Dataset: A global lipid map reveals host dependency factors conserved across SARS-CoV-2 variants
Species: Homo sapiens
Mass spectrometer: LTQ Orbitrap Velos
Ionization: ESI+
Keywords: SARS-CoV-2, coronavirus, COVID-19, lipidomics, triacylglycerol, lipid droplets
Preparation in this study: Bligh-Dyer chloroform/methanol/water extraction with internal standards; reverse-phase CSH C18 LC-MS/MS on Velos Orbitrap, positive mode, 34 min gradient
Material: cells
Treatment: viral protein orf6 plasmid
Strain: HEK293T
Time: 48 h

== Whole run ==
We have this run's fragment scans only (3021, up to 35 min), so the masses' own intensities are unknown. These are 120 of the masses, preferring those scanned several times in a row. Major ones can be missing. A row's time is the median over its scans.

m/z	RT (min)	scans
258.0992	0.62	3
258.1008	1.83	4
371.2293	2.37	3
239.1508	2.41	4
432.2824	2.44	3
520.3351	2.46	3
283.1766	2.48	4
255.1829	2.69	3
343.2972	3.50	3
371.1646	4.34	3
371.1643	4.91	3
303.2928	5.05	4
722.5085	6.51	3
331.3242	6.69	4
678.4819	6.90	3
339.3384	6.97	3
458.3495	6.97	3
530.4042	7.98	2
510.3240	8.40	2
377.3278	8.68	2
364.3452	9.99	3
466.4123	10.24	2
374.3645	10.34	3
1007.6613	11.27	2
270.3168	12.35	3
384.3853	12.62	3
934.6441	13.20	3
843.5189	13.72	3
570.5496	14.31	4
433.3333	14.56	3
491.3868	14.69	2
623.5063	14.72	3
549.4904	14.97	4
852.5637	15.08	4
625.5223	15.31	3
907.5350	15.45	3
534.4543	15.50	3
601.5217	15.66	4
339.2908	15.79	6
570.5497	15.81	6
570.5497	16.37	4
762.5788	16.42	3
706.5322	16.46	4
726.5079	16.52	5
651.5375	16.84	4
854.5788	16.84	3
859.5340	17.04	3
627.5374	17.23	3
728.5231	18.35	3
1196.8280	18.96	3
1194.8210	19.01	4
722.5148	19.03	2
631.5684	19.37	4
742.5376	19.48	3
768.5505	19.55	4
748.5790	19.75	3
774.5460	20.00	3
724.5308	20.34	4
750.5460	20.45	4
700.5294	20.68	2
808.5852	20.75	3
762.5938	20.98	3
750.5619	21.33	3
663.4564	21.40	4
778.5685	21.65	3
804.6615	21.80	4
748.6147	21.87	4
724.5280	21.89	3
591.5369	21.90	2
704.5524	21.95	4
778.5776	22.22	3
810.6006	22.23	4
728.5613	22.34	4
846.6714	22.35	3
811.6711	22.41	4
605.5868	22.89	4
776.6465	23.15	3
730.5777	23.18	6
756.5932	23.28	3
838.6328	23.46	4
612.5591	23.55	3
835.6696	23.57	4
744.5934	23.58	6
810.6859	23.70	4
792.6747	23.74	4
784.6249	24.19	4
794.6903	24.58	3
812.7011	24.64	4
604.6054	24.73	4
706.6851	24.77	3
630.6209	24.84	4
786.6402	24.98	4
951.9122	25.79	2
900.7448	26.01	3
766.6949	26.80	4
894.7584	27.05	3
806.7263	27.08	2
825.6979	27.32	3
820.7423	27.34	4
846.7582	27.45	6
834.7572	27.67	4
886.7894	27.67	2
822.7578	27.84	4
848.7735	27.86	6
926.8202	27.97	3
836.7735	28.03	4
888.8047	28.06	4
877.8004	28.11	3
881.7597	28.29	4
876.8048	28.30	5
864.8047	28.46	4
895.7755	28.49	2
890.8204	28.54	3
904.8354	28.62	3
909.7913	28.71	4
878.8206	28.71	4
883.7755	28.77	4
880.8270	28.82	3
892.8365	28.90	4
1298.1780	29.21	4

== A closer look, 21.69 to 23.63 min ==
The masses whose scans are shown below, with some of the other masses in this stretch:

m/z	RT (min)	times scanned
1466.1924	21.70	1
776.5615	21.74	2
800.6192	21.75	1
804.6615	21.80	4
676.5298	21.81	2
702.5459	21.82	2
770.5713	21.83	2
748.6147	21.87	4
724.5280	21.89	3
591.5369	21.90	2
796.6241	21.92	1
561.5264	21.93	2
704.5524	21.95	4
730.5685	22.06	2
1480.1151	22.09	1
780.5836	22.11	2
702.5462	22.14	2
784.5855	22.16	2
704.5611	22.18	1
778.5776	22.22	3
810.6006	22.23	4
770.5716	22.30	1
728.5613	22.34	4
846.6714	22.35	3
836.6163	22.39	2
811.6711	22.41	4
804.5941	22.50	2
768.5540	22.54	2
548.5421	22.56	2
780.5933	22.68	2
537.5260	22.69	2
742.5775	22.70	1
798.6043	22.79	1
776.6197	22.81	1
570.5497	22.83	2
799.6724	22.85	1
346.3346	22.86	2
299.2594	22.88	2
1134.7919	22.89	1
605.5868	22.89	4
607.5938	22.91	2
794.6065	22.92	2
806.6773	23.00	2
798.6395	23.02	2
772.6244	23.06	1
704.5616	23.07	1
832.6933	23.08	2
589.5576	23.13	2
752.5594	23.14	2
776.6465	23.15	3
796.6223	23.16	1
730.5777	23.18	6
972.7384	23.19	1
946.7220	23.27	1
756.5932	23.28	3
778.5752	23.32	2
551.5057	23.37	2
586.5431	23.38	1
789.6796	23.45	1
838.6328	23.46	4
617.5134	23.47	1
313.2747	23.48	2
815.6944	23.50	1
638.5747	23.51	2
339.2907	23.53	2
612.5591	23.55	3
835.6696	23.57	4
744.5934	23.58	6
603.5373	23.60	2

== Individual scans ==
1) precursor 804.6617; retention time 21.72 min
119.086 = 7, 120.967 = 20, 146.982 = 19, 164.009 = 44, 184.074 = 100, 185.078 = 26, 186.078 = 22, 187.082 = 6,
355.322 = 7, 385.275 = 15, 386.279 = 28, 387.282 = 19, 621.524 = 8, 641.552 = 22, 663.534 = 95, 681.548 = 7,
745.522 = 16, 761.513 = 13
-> By mass alone: 119.086 C9H11+. No confident formula. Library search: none.

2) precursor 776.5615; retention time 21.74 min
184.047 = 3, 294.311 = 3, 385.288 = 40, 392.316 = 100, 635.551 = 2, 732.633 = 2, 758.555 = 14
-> Ion formula C45H79NO7P+; adduct and structure open. This scan alone may not settle the call.

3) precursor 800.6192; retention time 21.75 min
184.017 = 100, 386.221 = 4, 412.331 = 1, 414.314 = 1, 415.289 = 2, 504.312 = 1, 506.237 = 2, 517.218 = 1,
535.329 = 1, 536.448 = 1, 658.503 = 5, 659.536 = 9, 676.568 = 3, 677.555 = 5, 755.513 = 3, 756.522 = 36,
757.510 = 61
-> Probably PE 40:2, C45H86NO8P, as [M+H]+. (p = 0.71).
Fragment ions:
- 184.017 C7H7NO3P+

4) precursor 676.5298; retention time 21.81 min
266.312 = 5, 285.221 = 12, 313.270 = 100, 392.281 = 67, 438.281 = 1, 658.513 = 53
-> Ion formula C37H75NO7P+; adduct and structure open. This scan alone may not settle the call.

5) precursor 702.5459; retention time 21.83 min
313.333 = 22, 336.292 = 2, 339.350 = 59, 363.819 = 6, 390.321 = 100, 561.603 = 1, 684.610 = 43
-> Tentative composition C39H77NO7P+. This scan alone may not settle the call.

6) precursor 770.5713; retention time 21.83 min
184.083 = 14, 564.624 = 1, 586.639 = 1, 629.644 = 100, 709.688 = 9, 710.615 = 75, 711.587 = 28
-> Tentative composition C43H81NO8P+. This scan alone may not settle the call. Much of the strong signal is not assigned to this ion.

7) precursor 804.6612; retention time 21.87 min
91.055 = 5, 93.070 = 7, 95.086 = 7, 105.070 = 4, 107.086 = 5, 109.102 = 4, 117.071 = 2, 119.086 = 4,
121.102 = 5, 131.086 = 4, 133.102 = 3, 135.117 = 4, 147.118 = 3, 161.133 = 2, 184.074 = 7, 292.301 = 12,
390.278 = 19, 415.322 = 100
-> By mass alone: 121.102 C9H13+, 107.086 C8H11+, 95.086 C7H11+, 93.070 C7H9+. No confident formula. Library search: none.

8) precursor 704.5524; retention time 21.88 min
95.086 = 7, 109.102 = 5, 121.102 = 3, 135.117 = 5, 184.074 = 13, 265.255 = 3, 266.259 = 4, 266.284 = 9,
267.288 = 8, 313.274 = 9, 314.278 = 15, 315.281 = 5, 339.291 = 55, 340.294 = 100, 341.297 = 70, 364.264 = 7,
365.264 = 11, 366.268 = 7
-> By mass alone: 109.102 C8H13+, 95.086 C7H11+. No confident formula. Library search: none.

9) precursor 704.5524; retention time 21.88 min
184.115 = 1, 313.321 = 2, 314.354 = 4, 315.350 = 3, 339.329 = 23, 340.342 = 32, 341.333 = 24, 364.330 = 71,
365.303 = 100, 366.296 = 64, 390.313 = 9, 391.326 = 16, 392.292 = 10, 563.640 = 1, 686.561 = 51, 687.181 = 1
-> Tentative composition C39H77NO7P+. The selected precursor is its M+2 isotope peak.

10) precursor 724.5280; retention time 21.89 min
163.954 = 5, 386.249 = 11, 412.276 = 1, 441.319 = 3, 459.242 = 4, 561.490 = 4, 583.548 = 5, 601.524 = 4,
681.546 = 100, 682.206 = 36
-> Ion formula C39H76NNaO7P+; adduct and structure open. This scan alone may not settle the call.

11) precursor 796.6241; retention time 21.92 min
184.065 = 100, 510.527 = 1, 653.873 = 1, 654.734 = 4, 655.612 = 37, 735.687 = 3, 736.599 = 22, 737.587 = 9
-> Tentative composition C46H87NO7P+. (p = 0.55). Class: Glycerophospholipids.
Fragment ions:
- 737.587 C44H82O6P+ loss of C2H5NO

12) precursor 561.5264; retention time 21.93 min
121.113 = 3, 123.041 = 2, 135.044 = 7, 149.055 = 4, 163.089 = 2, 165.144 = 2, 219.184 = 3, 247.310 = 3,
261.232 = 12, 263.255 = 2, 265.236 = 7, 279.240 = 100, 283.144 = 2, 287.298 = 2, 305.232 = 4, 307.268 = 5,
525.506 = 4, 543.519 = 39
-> Tentative composition C37H69O3+. This scan alone may not settle the call. Much of the strong signal is not assigned to this ion.

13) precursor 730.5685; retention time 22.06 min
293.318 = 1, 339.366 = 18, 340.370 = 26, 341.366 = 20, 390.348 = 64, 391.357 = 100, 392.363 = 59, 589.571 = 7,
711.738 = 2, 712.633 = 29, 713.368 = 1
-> Tentative composition C41H79NO7P+. The selected precursor is its M+2 isotope peak.

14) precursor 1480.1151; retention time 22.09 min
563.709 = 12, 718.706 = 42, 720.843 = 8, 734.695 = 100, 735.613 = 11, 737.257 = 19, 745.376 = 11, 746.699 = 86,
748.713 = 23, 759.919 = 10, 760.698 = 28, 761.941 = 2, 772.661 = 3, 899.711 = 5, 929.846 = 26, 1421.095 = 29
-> Tentative composition C84H157N2O14P2+. Another ion of the same compound would help confirm this. Much of the strong signal is not assigned to this ion.

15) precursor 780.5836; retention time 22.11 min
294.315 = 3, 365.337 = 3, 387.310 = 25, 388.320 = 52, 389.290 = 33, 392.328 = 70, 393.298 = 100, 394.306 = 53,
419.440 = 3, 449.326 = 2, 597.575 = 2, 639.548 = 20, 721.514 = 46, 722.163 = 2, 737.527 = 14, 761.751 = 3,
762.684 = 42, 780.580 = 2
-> Tentative composition C45H81NO7P+. The selected precursor is its M+2 isotope peak.

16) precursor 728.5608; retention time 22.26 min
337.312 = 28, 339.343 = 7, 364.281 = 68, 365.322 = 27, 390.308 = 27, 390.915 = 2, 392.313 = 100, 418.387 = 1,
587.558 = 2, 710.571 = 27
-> Tentative composition C41H79NO7P+. This scan alone may not settle the call.

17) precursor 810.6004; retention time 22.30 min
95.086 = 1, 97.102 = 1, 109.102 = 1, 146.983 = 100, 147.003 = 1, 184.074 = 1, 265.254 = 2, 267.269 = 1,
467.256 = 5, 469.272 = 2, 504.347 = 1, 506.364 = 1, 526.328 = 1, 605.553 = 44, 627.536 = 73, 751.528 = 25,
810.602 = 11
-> Tentative composition C44H86NNaO8P+. This scan alone may not settle the call. (p = 0.89).
Fragment ions:
- 146.983 C2H5NaO4P+
- 467.256 C23H41NaO6P+
- 605.553 C39H73O4+
- 751.528 C41H77NaO8P+ loss of C3H9N
- 810.602 C44H86NNaO8P+ (precursor)

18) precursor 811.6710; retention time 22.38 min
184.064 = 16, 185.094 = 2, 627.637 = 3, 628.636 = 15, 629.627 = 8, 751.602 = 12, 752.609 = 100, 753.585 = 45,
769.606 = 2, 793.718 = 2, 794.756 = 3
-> [M+H]+ of SM 42:3;O2, C47H91N2O6P. This scan alone may not settle the call. (p = 0.90).
Fragment ions:
- 184.064 C11H8N2O+•
- 629.627 C43H81O2+ loss of C4H11N2O4P
- 751.602 C45H84O6P+ loss of C2H8N2
- 752.609 C45H85O6P+•

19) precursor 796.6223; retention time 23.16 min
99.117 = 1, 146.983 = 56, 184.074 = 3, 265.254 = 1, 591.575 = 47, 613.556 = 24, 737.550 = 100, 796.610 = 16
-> Tentative composition C44H88NNaO7P+. (p = 0.80). Class: Glycerophospholipids.
Fragment ions:
- 146.983 C2H5NaO4P+
- 591.575 C39H75O3+
- 737.550 C41H79NaO7P+ loss of C3H9N

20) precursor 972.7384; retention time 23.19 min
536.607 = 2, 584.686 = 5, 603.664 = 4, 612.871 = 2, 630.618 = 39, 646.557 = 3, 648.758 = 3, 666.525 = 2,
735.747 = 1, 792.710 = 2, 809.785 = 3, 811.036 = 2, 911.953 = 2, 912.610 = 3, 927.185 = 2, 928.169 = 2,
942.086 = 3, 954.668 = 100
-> Tentative composition C54H102NO13+.

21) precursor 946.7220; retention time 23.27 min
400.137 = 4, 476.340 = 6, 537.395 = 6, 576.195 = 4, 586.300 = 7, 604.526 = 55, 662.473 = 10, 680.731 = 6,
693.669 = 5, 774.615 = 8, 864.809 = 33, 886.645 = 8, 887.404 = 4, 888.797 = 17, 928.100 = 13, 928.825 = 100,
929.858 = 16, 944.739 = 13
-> Tentative composition C52H100NO13+. This scan alone may not settle the call. Much of the strong signal is not assigned to this ion.

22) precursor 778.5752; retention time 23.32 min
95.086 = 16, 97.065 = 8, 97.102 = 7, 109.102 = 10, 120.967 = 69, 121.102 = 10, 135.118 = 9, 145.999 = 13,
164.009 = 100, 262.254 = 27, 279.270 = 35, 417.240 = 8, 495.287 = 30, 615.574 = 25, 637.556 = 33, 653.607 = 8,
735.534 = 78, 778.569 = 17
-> Likely formula C43H82NO7P ([M+Na]+, ion C43H82NNaO7P+). (p = 0.78). Class: Glycerophospholipids.
Fragment ions:
- 95.086 C7H11+
- 97.065 C6H9O+
- 97.102 C7H13+
- 109.102 C8H13+
- 121.102 C9H13+
- 135.118 C10H15+
- 145.999 C2H6NNaO3P+
- 164.009 C2H8NNaO4P+
- 262.254 C18H32N+
- 279.270 C19H35O+
- 417.240 C19H39NaO6P+
- 495.287 C25H45NaO6P+
- 615.574 C41H75O3+ loss of C2H7NNaO4P
- 735.534 C41H77NaO7P+ loss of C2H5N
- 778.569 C43H82NNaO7P+ (precursor)

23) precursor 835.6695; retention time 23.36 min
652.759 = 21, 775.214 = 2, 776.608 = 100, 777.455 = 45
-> Likely formula C47H93N2O6P ([M+Na]+, ion C47H93N2NaO6P+). (p = 0.90) Class: Sphingolipids. This scan alone may not settle the call.

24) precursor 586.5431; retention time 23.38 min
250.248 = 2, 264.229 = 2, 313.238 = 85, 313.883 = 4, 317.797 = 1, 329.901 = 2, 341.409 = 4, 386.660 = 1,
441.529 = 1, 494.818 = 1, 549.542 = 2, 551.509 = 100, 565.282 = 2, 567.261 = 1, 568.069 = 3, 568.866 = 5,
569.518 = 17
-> Tentative composition C35H72NO5+.

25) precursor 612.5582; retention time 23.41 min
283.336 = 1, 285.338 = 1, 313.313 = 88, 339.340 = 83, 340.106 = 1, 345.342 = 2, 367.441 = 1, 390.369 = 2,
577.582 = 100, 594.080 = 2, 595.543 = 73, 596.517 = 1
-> Ion formula C37H74NO5+; adduct and structure open. This scan alone may not settle the call. Much of the strong signal is not assigned to this ion.

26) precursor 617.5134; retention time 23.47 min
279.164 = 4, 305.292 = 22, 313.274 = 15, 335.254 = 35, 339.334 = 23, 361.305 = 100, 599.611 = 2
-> Tentative composition C37H70NaO5+. Another ion of the same compound would help confirm this.

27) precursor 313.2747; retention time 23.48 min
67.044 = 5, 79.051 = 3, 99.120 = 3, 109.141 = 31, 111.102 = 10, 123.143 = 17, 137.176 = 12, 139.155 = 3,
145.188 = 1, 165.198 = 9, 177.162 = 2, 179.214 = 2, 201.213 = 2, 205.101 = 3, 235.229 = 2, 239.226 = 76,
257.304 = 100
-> Tentative composition C19H37O3+. This scan alone may not settle the call. Much of the strong signal is not assigned to this ion.

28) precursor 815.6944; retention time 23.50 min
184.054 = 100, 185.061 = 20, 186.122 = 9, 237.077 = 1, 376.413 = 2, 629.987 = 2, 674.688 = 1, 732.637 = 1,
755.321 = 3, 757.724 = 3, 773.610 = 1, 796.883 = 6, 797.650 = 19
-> Tentatively the lipid SM 42:2;O2 (C47H93N2O6P, [M+H]+). The selected precursor is its M+2 isotope peak. (p = 0.52)

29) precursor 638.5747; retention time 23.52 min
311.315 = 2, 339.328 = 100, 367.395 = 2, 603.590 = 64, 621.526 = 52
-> Ion formula C39H76NO5+; adduct and structure open. This scan alone may not settle the call. Much of the strong signal is not assigned to this ion.

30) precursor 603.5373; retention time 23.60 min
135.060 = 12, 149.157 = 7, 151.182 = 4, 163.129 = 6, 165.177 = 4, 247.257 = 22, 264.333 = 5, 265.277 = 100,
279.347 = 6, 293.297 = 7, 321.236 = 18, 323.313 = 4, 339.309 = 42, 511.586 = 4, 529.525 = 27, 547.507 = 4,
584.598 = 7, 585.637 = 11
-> Tentative composition C39H71O4+. This scan alone may not settle the call. Much of the strong signal is not assigned to this ion.

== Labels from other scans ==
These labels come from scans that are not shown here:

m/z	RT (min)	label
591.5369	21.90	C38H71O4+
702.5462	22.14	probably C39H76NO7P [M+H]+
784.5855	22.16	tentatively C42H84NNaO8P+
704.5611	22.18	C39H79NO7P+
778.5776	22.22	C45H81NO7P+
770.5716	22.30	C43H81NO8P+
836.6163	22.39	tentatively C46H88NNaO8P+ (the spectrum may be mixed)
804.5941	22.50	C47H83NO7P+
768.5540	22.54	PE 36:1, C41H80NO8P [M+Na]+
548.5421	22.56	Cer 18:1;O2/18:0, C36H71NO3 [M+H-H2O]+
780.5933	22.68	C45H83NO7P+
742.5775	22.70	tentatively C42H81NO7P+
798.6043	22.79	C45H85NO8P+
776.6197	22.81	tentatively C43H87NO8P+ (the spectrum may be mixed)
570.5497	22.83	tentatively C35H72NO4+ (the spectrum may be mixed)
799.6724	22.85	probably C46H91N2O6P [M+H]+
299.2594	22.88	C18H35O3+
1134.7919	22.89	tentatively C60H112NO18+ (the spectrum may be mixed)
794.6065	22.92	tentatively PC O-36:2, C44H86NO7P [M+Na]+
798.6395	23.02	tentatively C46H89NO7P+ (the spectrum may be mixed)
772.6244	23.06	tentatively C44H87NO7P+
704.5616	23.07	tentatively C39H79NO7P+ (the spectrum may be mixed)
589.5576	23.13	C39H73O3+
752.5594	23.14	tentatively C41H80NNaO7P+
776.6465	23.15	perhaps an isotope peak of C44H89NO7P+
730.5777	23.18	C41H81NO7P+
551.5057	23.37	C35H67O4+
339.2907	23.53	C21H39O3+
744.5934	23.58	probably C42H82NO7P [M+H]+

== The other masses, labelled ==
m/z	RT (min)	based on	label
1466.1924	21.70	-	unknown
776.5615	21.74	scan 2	probably C45H79NO7P+
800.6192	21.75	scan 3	likely PE 40:2, C45H86NO8P [M+H]+
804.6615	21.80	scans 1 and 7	unknown
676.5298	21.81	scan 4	probably C37H75NO7P+
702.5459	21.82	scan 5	tentatively C39H77NO7P+
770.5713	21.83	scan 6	tentatively C43H81NO8P+ (the spectrum may be mixed)
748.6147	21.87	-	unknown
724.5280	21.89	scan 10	probably C39H76NNaO7P+
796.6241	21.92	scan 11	tentatively C46H87NO7P+
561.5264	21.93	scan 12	tentatively C37H69O3+ (the spectrum may be mixed)
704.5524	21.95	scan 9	perhaps an isotope peak of C39H77NO7P+
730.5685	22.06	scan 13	perhaps an isotope peak of C41H79NO7P+
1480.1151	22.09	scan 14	tentatively C84H157N2O14P2+ (the spectrum may be mixed)
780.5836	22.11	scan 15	perhaps an isotope peak of C45H81NO7P+
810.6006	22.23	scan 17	tentatively C44H86NNaO8P+
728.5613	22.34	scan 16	tentatively C41H79NO7P+
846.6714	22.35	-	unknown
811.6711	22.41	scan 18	likely SM 42:3;O2, C47H91N2O6P [M+H]+
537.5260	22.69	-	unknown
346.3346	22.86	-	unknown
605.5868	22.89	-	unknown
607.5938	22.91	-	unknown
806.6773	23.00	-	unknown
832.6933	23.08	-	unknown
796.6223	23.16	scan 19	tentatively C44H88NNaO7P+
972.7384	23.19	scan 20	tentatively C54H102NO13+
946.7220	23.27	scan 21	tentatively C52H100NO13+ (the spectrum may be mixed)
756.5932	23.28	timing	probably [M+H]+ of the molecule that gives 778.5752 (C43H82NO7P)
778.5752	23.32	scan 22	probably C43H82NO7P [M+Na]+
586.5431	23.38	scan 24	tentatively C35H72NO5+
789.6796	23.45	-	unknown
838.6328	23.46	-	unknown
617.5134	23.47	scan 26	tentatively C37H70NaO5+
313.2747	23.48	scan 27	tentatively C19H37O3+ (the spectrum may be mixed)
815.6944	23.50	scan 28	perhaps an isotope peak of C47H94N2O6P+
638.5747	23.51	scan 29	probably C39H76NO5+ (the spectrum may be mixed)
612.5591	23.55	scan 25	probably C37H74NO5+ (the spectrum may be mixed)
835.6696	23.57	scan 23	probably C47H93N2O6P [M+Na]+
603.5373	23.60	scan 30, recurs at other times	tentatively C39H71O4+ (the spectrum may be mixed) (perhaps background, or a peak's tail)

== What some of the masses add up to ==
- At 23.32 min, 2 masses probably come from one molecule, C43H82NO7P: 778.5752 [M+Na]+ and 756.5932 [M+H]+.